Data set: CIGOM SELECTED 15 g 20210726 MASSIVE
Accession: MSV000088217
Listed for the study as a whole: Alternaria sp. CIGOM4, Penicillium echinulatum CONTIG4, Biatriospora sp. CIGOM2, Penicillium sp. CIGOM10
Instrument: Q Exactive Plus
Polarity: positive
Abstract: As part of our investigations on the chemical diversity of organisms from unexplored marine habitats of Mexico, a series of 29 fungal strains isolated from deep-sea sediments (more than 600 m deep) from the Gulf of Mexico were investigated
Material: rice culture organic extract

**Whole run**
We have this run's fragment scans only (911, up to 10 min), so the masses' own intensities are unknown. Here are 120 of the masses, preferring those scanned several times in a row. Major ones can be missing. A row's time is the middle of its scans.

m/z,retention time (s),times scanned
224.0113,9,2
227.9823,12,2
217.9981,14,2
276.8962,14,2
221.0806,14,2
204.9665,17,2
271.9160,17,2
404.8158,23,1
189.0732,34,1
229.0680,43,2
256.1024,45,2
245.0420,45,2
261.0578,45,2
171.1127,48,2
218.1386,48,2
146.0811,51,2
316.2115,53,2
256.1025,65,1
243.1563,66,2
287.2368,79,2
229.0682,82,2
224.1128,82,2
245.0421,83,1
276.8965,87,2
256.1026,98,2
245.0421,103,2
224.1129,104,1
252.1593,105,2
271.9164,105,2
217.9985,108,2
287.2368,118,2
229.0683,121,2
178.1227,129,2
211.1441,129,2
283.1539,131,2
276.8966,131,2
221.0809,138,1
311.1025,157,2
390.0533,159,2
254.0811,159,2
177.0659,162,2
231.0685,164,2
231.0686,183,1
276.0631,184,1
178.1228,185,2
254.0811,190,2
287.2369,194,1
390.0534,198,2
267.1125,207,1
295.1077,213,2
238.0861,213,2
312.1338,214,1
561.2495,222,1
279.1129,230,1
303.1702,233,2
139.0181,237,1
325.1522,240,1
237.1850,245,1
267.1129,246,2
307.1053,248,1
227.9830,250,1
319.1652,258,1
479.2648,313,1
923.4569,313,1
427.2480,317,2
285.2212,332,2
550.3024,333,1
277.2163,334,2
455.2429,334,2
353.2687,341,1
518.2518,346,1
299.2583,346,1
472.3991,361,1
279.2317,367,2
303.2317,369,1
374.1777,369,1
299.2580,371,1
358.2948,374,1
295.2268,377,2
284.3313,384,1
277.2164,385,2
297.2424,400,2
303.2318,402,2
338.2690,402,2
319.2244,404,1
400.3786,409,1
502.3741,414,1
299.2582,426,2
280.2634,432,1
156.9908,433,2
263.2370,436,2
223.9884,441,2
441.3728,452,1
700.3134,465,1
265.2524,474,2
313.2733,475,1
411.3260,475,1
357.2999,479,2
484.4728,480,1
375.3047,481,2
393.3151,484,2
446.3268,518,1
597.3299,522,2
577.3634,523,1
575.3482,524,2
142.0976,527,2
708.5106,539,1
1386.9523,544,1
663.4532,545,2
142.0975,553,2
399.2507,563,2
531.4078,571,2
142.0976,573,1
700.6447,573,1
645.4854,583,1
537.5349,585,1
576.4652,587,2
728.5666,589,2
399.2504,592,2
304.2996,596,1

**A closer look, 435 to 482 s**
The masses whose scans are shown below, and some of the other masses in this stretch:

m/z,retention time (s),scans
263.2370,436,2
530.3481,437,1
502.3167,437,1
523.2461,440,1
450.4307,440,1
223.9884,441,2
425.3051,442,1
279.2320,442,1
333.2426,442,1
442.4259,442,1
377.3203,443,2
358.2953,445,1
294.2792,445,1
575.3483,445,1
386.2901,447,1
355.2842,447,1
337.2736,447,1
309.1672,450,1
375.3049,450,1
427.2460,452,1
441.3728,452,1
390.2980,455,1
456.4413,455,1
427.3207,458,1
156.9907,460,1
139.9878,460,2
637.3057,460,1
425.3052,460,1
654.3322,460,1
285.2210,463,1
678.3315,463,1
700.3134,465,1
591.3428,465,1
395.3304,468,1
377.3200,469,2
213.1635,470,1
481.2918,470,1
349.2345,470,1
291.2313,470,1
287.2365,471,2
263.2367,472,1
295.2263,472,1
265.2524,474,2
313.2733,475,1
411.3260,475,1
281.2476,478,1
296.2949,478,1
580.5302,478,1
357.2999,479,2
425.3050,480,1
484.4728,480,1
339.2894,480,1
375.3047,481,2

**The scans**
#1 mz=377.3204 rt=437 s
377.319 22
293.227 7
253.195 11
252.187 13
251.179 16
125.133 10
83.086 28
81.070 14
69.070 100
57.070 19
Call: The ion is C28H41+. (p = 1.00). Class: Steroids and steroid derivatives.
Assigned peaks: m/z 57.070 C4H9+; m/z 69.070 C5H9+; m/z 81.070 C6H9+; m/z 83.086 C6H11+; m/z 125.133 C9H17+; m/z 251.179 C19H23+; m/z 252.187 C19H24+•; m/z 253.195 C19H25+; m/z 293.227 C22H29+; m/z 377.319 C28H41+ precursor

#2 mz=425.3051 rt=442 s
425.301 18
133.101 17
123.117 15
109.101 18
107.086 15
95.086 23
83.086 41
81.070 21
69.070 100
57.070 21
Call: The ion is C28H41O3+. (p = 0.99).
Assigned peaks: m/z 57.070 C4H9+; m/z 69.070 C5H9+; m/z 81.070 C6H9+; m/z 83.086 C6H11+; m/z 95.086 C7H11+; m/z 107.086 C8H11+; m/z 109.101 C8H13+; m/z 123.117 C9H15+; m/z 133.101 C10H13+; m/z 425.301 C28H41O3+ precursor

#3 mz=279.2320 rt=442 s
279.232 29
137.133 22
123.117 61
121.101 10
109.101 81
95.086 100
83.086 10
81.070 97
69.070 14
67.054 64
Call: The ion is C18H31O2+. (p = 1.00).
Assigned peaks: m/z 67.054 C5H7+; m/z 69.070 C5H9+; m/z 81.070 C6H9+; m/z 83.086 C6H11+; m/z 95.086 C7H11+; m/z 109.101 C8H13+; m/z 121.101 C9H13+; m/z 123.117 C9H15+; m/z 137.133 C10H17+; m/z 279.232 C18H31O2+ precursor

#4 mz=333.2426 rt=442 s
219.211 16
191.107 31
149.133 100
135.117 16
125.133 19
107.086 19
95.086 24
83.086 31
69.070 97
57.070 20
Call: The ion is C21H33O3+. (p = 1.00).
Assigned peaks: m/z 57.070 C4H9+; m/z 69.070 C5H9+; m/z 83.086 C6H11+; m/z 95.086 C7H11+; m/z 107.086 C8H11+; m/z 125.133 C9H17+; m/z 135.117 C10H15+; m/z 149.133 C11H17+; m/z 191.107 C12H15O2+; m/z 219.211 C16H27+

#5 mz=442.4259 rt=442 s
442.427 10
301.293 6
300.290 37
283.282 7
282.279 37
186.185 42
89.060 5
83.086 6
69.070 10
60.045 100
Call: A weak lead: Cer 27:0;O2, C27H55NO3, [M+H]+. (p = 0.51).
Assigned peaks: m/z 60.045 C2H6NO+; m/z 69.070 C5H9+; m/z 83.086 C6H11+; m/z 186.185 C11H24NO+; m/z 282.279 C18H36NO+; m/z 300.290 C18H38NO2+; m/z 442.427 C27H56NO3+ precursor

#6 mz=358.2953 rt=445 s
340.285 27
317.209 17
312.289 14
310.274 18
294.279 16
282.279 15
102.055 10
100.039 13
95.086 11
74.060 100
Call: The ion is C20H40NO4+. (p = 1.00).
Assigned peaks: m/z 74.060 C3H8NO+; m/z 95.086 C7H11+; m/z 100.039 C4H6NO2+; m/z 102.055 C4H8NO2+; m/z 282.279 C18H36NO+; m/z 294.279 C19H36NO+; m/z 310.274 C19H36NO2+; m/z 312.289 C19H38NO2+; m/z 340.285 C20H38NO3+

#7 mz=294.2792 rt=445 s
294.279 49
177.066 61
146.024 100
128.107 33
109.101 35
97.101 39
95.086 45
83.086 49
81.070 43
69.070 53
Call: The ion is C19H36NO+. (p = 0.99).
Assigned peaks: m/z 69.070 C5H9+; m/z 81.070 C6H9+; m/z 83.086 C6H11+; m/z 95.086 C7H11+; m/z 97.101 C7H13+; m/z 109.101 C8H13+; m/z 128.107 C7H14NO+; m/z 294.279 C19H36NO+ precursor

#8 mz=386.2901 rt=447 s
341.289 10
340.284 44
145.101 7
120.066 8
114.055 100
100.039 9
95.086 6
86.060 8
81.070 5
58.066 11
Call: C21H40NO5+; most likely C21H39NO5 as [M+H]+. No structure assigned. (p = 0.90).
Assigned peaks: m/z 58.066 C3H8N+; m/z 81.070 C6H9+; m/z 86.060 C4H8NO+; m/z 95.086 C7H11+; m/z 100.039 C4H6NO2+; m/z 114.055 C5H8NO2+; m/z 120.066 C4H10NO3+; m/z 145.101 C11H13+; m/z 340.284 C20H38NO3+

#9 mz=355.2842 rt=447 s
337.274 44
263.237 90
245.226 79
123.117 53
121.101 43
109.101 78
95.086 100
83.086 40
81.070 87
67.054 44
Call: C21H39O4+; most likely C21H38O4 as [M+H]+. No structure assigned. (p = 0.97).
Assigned peaks: m/z 67.054 C5H7+; m/z 81.070 C6H9+; m/z 83.086 C6H11+; m/z 95.086 C7H11+; m/z 109.101 C8H13+; m/z 121.101 C9H13+; m/z 123.117 C9H15+; m/z 245.226 C18H29+; m/z 263.237 C18H31O+; m/z 337.274 C21H37O3+

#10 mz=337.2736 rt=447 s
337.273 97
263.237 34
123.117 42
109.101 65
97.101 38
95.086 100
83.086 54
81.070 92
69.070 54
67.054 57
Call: Comes out with scan 9, and the two masses fit one molecule, C21H38O4, as [M+H]+ there and [M+H-H2O]+ here. The ion is then C21H37O3+.
Assigned peaks: m/z 67.054 C5H7+; m/z 69.070 C5H9+; m/z 81.070 C6H9+; m/z 83.086 C6H11+; m/z 95.086 C7H11+; m/z 97.101 C7H13+; m/z 109.101 C8H13+; m/z 123.117 C9H15+; m/z 263.237 C18H31O+; m/z 337.273 C21H37O3+ precursor

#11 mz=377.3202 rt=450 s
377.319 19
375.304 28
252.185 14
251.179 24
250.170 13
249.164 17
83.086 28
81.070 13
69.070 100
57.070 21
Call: The ion is C28H41+. (p = 0.99). Class: Steroids and steroid derivatives.
Assigned peaks: m/z 57.070 C4H9+; m/z 69.070 C5H9+; m/z 81.070 C6H9+; m/z 83.086 C6H11+; m/z 249.164 C19H21+; m/z 251.179 C19H23+; m/z 377.319 C28H41+ precursor

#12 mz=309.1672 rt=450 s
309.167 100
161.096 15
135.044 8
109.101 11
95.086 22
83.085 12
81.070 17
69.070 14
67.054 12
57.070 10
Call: Fragments with one fitting formula: 109.101 C8H13+, 95.086 C7H11+, 83.085 C6H11+, 81.070 C6H9+, 69.070 C5H9+, 67.054 C5H7+, 57.070 C4H9+. Candidate ion formulas, none certain: C15H26NaO5+ 0.11. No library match.

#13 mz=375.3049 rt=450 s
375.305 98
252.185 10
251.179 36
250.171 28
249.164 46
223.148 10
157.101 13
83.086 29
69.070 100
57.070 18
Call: The ion is C28H39+. (p = 1.00).
Assigned peaks: m/z 57.070 C4H9+; m/z 69.070 C5H9+; m/z 83.086 C6H11+; m/z 157.101 C12H13+; m/z 223.148 C17H19+; m/z 249.164 C19H21+; m/z 251.179 C19H23+; m/z 375.305 C28H39+ precursor

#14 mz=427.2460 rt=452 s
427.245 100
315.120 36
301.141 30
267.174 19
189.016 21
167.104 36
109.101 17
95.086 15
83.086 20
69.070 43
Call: Fragments with one fitting formula: 109.101 C8H13+, 95.086 C7H11+, 83.086 C6H11+, 69.070 C5H9+. Formula: undetermined. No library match.

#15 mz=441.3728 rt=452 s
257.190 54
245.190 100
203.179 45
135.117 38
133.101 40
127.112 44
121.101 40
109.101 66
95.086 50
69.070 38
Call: The ion is C30H49O2+. (p = 1.00).
Assigned peaks: m/z 69.070 C5H9+; m/z 95.086 C7H11+; m/z 109.101 C8H13+; m/z 121.101 C9H13+; m/z 127.112 C8H15O+; m/z 133.101 C10H13+; m/z 135.117 C10H15+; m/z 203.179 C15H23+; m/z 245.190 C17H25O+; m/z 257.190 C18H25O+

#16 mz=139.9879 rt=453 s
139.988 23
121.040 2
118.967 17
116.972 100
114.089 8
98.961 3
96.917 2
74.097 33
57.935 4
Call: Reads as inorganic or metal-containing ion. (p = 0.80)

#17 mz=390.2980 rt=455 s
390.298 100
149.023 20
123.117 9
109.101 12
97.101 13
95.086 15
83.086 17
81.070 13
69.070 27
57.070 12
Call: Fragments with one fitting formula: 123.117 C9H15+, 109.101 C8H13+, 97.101 C7H13+, 95.086 C7H11+, 83.086 C6H11+, 81.070 C6H9+, 69.070 C5H9+, 57.070 C4H9+. Formula: undetermined. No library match.

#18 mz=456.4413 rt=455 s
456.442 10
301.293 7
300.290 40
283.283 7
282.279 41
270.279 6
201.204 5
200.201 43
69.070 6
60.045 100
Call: Best ion formula, uncertain: C28H58NO3+. (p = 0.78).
Assigned peaks: m/z 60.045 C2H6NO+; m/z 69.070 C5H9+; m/z 200.201 C12H26NO+; m/z 270.279 C17H36NO+; m/z 282.279 C18H36NO+; m/z 300.290 C18H38NO2+; m/z 456.442 C28H58NO3+ precursor

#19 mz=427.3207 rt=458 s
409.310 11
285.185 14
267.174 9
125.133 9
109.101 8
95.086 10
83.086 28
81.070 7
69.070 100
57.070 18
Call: The ion is C28H43O3+. (p = 1.00). Class: Steroids and steroid derivatives.
Assigned peaks: m/z 57.070 C4H9+; m/z 69.070 C5H9+; m/z 81.070 C6H9+; m/z 83.086 C6H11+; m/z 95.086 C7H11+; m/z 109.101 C8H13+; m/z 125.133 C9H17+; m/z 267.174 C19H23O+; m/z 285.185 C19H25O2+; m/z 409.310 C28H41O2+

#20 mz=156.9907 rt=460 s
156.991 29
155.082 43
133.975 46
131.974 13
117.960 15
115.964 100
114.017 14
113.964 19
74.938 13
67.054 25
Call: Formula: undetermined. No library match.

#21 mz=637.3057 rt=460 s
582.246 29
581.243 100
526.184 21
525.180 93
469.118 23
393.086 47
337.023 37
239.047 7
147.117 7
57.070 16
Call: Best ion formula, uncertain: C33H51O8P2+. (p = 0.58).
Structure candidates for C33H50O8P2 [M+H]+, most likely first: CC(C)(C)c1ccc(OP2(=O)OCC3(CO2)COP(=O)(Oc2ccc(C(C)(C)C)cc2C(C)(C)C)OC3)c(C(C)(C)C)c1 (47%); other (53%)
Assigned peaks: m/z 57.070 C4H9+; m/z 147.117 C11H15+; m/z 239.047 C11H12O4P+; m/z 337.023 C11H15O8P2+; m/z 393.086 C15H23O8P2+; m/z 469.118 C21H27O8P2+; m/z 525.180 C25H35O8P2+; m/z 581.243 C29H43O8P2+

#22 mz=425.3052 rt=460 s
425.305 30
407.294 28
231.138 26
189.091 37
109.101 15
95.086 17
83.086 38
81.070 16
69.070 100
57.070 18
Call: The ion is C28H41O3+. (p = 1.00).
Assigned peaks: m/z 57.070 C4H9+; m/z 69.070 C5H9+; m/z 81.070 C6H9+; m/z 83.086 C6H11+; m/z 95.086 C7H11+; m/z 109.101 C8H13+; m/z 189.091 C12H13O2+; m/z 231.138 C15H19O2+; m/z 407.294 C28H39O2+; m/z 425.305 C28H41O3+ precursor

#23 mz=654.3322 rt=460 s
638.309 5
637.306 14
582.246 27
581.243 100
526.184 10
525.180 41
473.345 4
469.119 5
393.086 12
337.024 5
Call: Best ion formula, uncertain: C33H54NO8P2+. This spectrum alone may not be enough to confirm it. (p = 0.65).
Structure candidates for C33H50O8P2 [M+NH4]+, most likely first: CC(C)(C)c1ccc(OP2(=O)OCC3(CO2)COP(=O)(Oc2ccc(C(C)(C)C)cc2C(C)(C)C)OC3)c(C(C)(C)C)c1 (30%); other (70%)
Assigned peaks: m/z 337.024 C11H15O8P2+; m/z 393.086 C15H23O8P2+; m/z 469.119 C21H27O8P2+; m/z 525.180 C25H35O8P2+; m/z 581.243 C29H43O8P2+; m/z 637.306 C33H51O8P2+

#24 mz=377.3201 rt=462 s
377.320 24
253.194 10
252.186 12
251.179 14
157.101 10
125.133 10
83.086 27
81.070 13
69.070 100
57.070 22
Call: The ion is C28H41+. (p = 1.00).
Assigned peaks: m/z 57.070 C4H9+; m/z 69.070 C5H9+; m/z 81.070 C6H9+; m/z 83.086 C6H11+; m/z 125.133 C9H17+; m/z 157.101 C12H13+; m/z 251.179 C19H23+; m/z 253.194 C19H25+; m/z 377.320 C28H41+ precursor

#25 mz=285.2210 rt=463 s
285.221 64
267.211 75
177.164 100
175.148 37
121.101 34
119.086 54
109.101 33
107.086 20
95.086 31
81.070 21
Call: The ion is C20H29O+. (p = 1.00).
Assigned peaks: m/z 81.070 C6H9+; m/z 95.086 C7H11+; m/z 107.086 C8H11+; m/z 109.101 C8H13+; m/z 119.086 C9H11+; m/z 121.101 C9H13+; m/z 175.148 C13H19+; m/z 177.164 C13H21+; m/z 267.211 C20H27+; m/z 285.221 C20H29O+ precursor

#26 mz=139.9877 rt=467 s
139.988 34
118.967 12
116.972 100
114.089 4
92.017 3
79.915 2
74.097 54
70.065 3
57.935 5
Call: Reads as inorganic or metal-containing ion. (p = 0.80)

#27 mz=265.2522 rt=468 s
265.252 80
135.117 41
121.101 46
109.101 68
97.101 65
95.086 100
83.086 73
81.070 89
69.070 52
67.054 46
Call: C18H34O2, seen as [M+H-H2O]+: FA 18:1. The chain is known only by its carbons and double bonds.
Assigned peaks: m/z 67.054 C5H7+; m/z 69.070 C5H9+; m/z 81.070 C6H9+; m/z 83.086 C6H11+; m/z 95.086 C7H11+; m/z 97.101 C7H13+; m/z 109.101 C8H13+; m/z 121.101 C9H13+; m/z 135.117 C10H15+; m/z 265.252 C18H33O+ precursor

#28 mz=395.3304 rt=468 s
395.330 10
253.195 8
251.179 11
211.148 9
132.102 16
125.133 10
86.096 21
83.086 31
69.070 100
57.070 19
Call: Precursor ion composition C28H43O+; no structure assigned.
Assigned peaks: m/z 57.070 C4H9+; m/z 69.070 C5H9+; m/z 83.086 C6H11+; m/z 125.133 C9H17+; m/z 211.148 C16H19+; m/z 251.179 C19H23+; m/z 253.195 C19H25+; m/z 395.330 C28H43O+ precursor

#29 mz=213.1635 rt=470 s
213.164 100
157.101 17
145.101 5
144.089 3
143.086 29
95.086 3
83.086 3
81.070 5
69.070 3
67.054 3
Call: The ion is C16H21+. (p = 0.99).
Assigned peaks: m/z 67.054 C5H7+; m/z 69.070 C5H9+; m/z 81.070 C6H9+; m/z 83.086 C6H11+; m/z 95.086 C7H11+; m/z 143.086 C11H11+; m/z 145.101 C11H13+; m/z 157.101 C12H13+; m/z 213.164 C16H21+ precursor

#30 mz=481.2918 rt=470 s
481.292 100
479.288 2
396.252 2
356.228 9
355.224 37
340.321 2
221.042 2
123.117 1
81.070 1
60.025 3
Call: C28H42NaO5+; most likely C28H42O5 as [M+Na]+. No structure assigned. (p = 0.81).
Assigned peaks: m/z 221.042 C9H10NaO5+; m/z 355.224 C21H32NaO3+

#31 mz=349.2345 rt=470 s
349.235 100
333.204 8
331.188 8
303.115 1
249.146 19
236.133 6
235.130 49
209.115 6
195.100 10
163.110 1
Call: Formula: undetermined. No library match.

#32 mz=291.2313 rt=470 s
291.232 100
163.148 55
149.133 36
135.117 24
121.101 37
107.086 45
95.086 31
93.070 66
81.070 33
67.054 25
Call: The ion is C19H31O2+. (p = 1.00).
Assigned peaks: m/z 67.054 C5H7+; m/z 81.070 C6H9+; m/z 93.070 C7H9+; m/z 95.086 C7H11+; m/z 107.086 C8H11+; m/z 121.101 C9H13+; m/z 135.117 C10H15+; m/z 149.133 C11H17+; m/z 163.148 C12H19+; m/z 291.232 C19H31O2+ precursor

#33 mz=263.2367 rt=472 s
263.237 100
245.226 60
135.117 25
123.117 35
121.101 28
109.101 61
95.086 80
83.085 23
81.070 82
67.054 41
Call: The ion is C18H31O+. (p = 1.00).
Assigned peaks: m/z 67.054 C5H7+; m/z 81.070 C6H9+; m/z 83.085 C6H11+; m/z 95.086 C7H11+; m/z 109.101 C8H13+; m/z 121.101 C9H13+; m/z 123.117 C9H15+; m/z 135.117 C10H15+; m/z 245.226 C18H29+; m/z 263.237 C18H31O+ precursor

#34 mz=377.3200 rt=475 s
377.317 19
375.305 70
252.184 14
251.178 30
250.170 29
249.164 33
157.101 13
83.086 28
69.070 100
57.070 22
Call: The ion is C28H41+. (p = 0.92).
Structure candidates, most likely first: CC(C)C(C)C=CC(C)C1CCC2C3=CC=C4C=CCCC4(C)C3=CCC21C as [M+H]+ (26%); Cc1c2c(cc3c1CCC1(C)C3=CCC1C(C)C=CC(C)C(C)C)CCCC2 as [M+H]+ (20%); 5,6-Epoxyergosterol, CC(C)C(C)C=CC(C)C1CCC2C3=CC4OC45CC(O)CCC5(C)C3CCC21C as [M+H-2H2O]+ (4%); other (50%)
Assigned peaks: m/z 57.070 C4H9+; m/z 69.070 C5H9+; m/z 83.086 C6H11+; m/z 157.101 C12H13+; m/z 249.164 C19H21+; m/z 377.317 C28H41+ precursor

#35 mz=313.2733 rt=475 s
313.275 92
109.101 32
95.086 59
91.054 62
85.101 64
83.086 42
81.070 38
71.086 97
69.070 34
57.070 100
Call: The ion is C19H37O3+. (p = 1.00). Class: Glycerolipids.
Assigned peaks: m/z 57.070 C4H9+; m/z 69.070 C5H9+; m/z 71.086 C5H11+; m/z 81.070 C6H9+; m/z 83.086 C6H11+; m/z 85.101 C6H13+; m/z 91.054 C7H7+; m/z 95.086 C7H11+; m/z 109.101 C8H13+; m/z 313.275 C19H37O3+ precursor

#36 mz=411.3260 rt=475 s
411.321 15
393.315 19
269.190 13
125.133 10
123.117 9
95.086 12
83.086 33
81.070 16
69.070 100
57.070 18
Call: The ion is C28H43O2+. (p = 1.00).
Assigned peaks: m/z 57.070 C4H9+; m/z 69.070 C5H9+; m/z 81.070 C6H9+; m/z 83.086 C6H11+; m/z 95.086 C7H11+; m/z 123.117 C9H15+; m/z 125.133 C9H17+; m/z 269.190 C19H25O+; m/z 393.315 C28H41O+

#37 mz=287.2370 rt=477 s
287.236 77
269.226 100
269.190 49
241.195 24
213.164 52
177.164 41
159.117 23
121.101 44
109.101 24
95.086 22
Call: The ion is C20H31O+. (p = 1.00).
Assigned peaks: m/z 95.086 C7H11+; m/z 109.101 C8H13+; m/z 121.101 C9H13+; m/z 159.117 C12H15+; m/z 177.164 C13H21+; m/z 213.164 C16H21+; m/z 241.195 C18H25+; m/z 269.226 C20H29+; m/z 287.236 C20H31O+ precursor

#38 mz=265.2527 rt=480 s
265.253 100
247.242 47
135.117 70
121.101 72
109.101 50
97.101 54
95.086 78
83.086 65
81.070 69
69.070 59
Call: The ion is C18H33O+. (p = 1.00).
Assigned peaks: m/z 69.070 C5H9+; m/z 81.070 C6H9+; m/z 83.086 C6H11+; m/z 95.086 C7H11+; m/z 97.101 C7H13+; m/z 109.101 C8H13+; m/z 121.101 C9H13+; m/z 135.117 C10H15+; m/z 247.242 C18H31+; m/z 265.253 C18H33O+ precursor

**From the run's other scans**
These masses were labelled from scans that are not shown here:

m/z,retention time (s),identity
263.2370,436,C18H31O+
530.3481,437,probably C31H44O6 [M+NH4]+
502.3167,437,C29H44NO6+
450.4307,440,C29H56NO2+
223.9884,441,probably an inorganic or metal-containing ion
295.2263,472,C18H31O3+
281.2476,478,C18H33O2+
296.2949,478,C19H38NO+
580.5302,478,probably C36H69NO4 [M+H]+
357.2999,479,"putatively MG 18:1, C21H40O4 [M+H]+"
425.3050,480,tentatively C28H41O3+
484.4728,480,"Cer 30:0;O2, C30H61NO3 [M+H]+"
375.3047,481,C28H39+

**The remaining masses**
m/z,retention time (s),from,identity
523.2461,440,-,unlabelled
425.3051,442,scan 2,C28H41O3+
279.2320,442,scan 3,C18H31O2+
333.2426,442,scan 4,C21H33O3+
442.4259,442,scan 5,"tentatively Cer 27:0;O2, C27H55NO3 [M+H]+"
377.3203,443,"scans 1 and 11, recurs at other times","C28H41+ (perhaps background, or a peak's tail)"
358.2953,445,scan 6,C20H40NO4+
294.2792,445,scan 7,C19H36NO+
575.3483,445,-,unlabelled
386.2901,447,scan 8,probably C21H39NO5 [M+H]+
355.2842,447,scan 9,probably C21H38O4 [M+H]+
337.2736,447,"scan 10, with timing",probably [M+H-H2O]+ of the molecule that gives 355.2842 (C21H38O4)
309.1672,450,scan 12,unlabelled
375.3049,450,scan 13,C28H39+
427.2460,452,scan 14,unlabelled
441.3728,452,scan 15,C30H49O2+
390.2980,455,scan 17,unlabelled
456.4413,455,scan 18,tentatively C28H58NO3+
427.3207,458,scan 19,C28H43O3+
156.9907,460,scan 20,unlabelled
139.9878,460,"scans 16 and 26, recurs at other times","probably an inorganic or metal-containing ion (perhaps background, or a peak's tail)"
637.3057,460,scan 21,tentatively C33H51O8P2+
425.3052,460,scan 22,C28H41O3+
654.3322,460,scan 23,tentatively C33H54NO8P2+
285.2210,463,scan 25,C20H29O+
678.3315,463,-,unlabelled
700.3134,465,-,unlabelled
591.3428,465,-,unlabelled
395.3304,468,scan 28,C28H43O+
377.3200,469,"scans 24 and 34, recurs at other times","C28H41+ (perhaps background, or a peak's tail)"
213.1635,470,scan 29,C16H21+
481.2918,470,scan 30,probably C28H42O5 [M+Na]+
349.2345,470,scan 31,unlabelled
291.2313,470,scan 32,C19H31O2+
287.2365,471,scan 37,C20H31O+
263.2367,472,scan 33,C18H31O+
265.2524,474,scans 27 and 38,"putatively FA 18:1, C18H34O2 [M+H-H2O]+"
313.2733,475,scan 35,C19H37O3+
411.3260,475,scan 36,C28H43O2+
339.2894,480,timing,probably [M+H-H2O]+ of the molecule that gives 357.2999 (putatively MG 18:1)

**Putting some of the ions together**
- At 447 s, 2 masses probably come from one molecule, C21H38O4: 355.2842 [M+H]+ and 337.2736 [M+H-H2O]+.
- At 479 s, 2 masses probably come from one molecule, putatively MG 18:1 (C21H40O4): 357.2999 [M+H]+ and 339.2894 [M+H-H2O]+.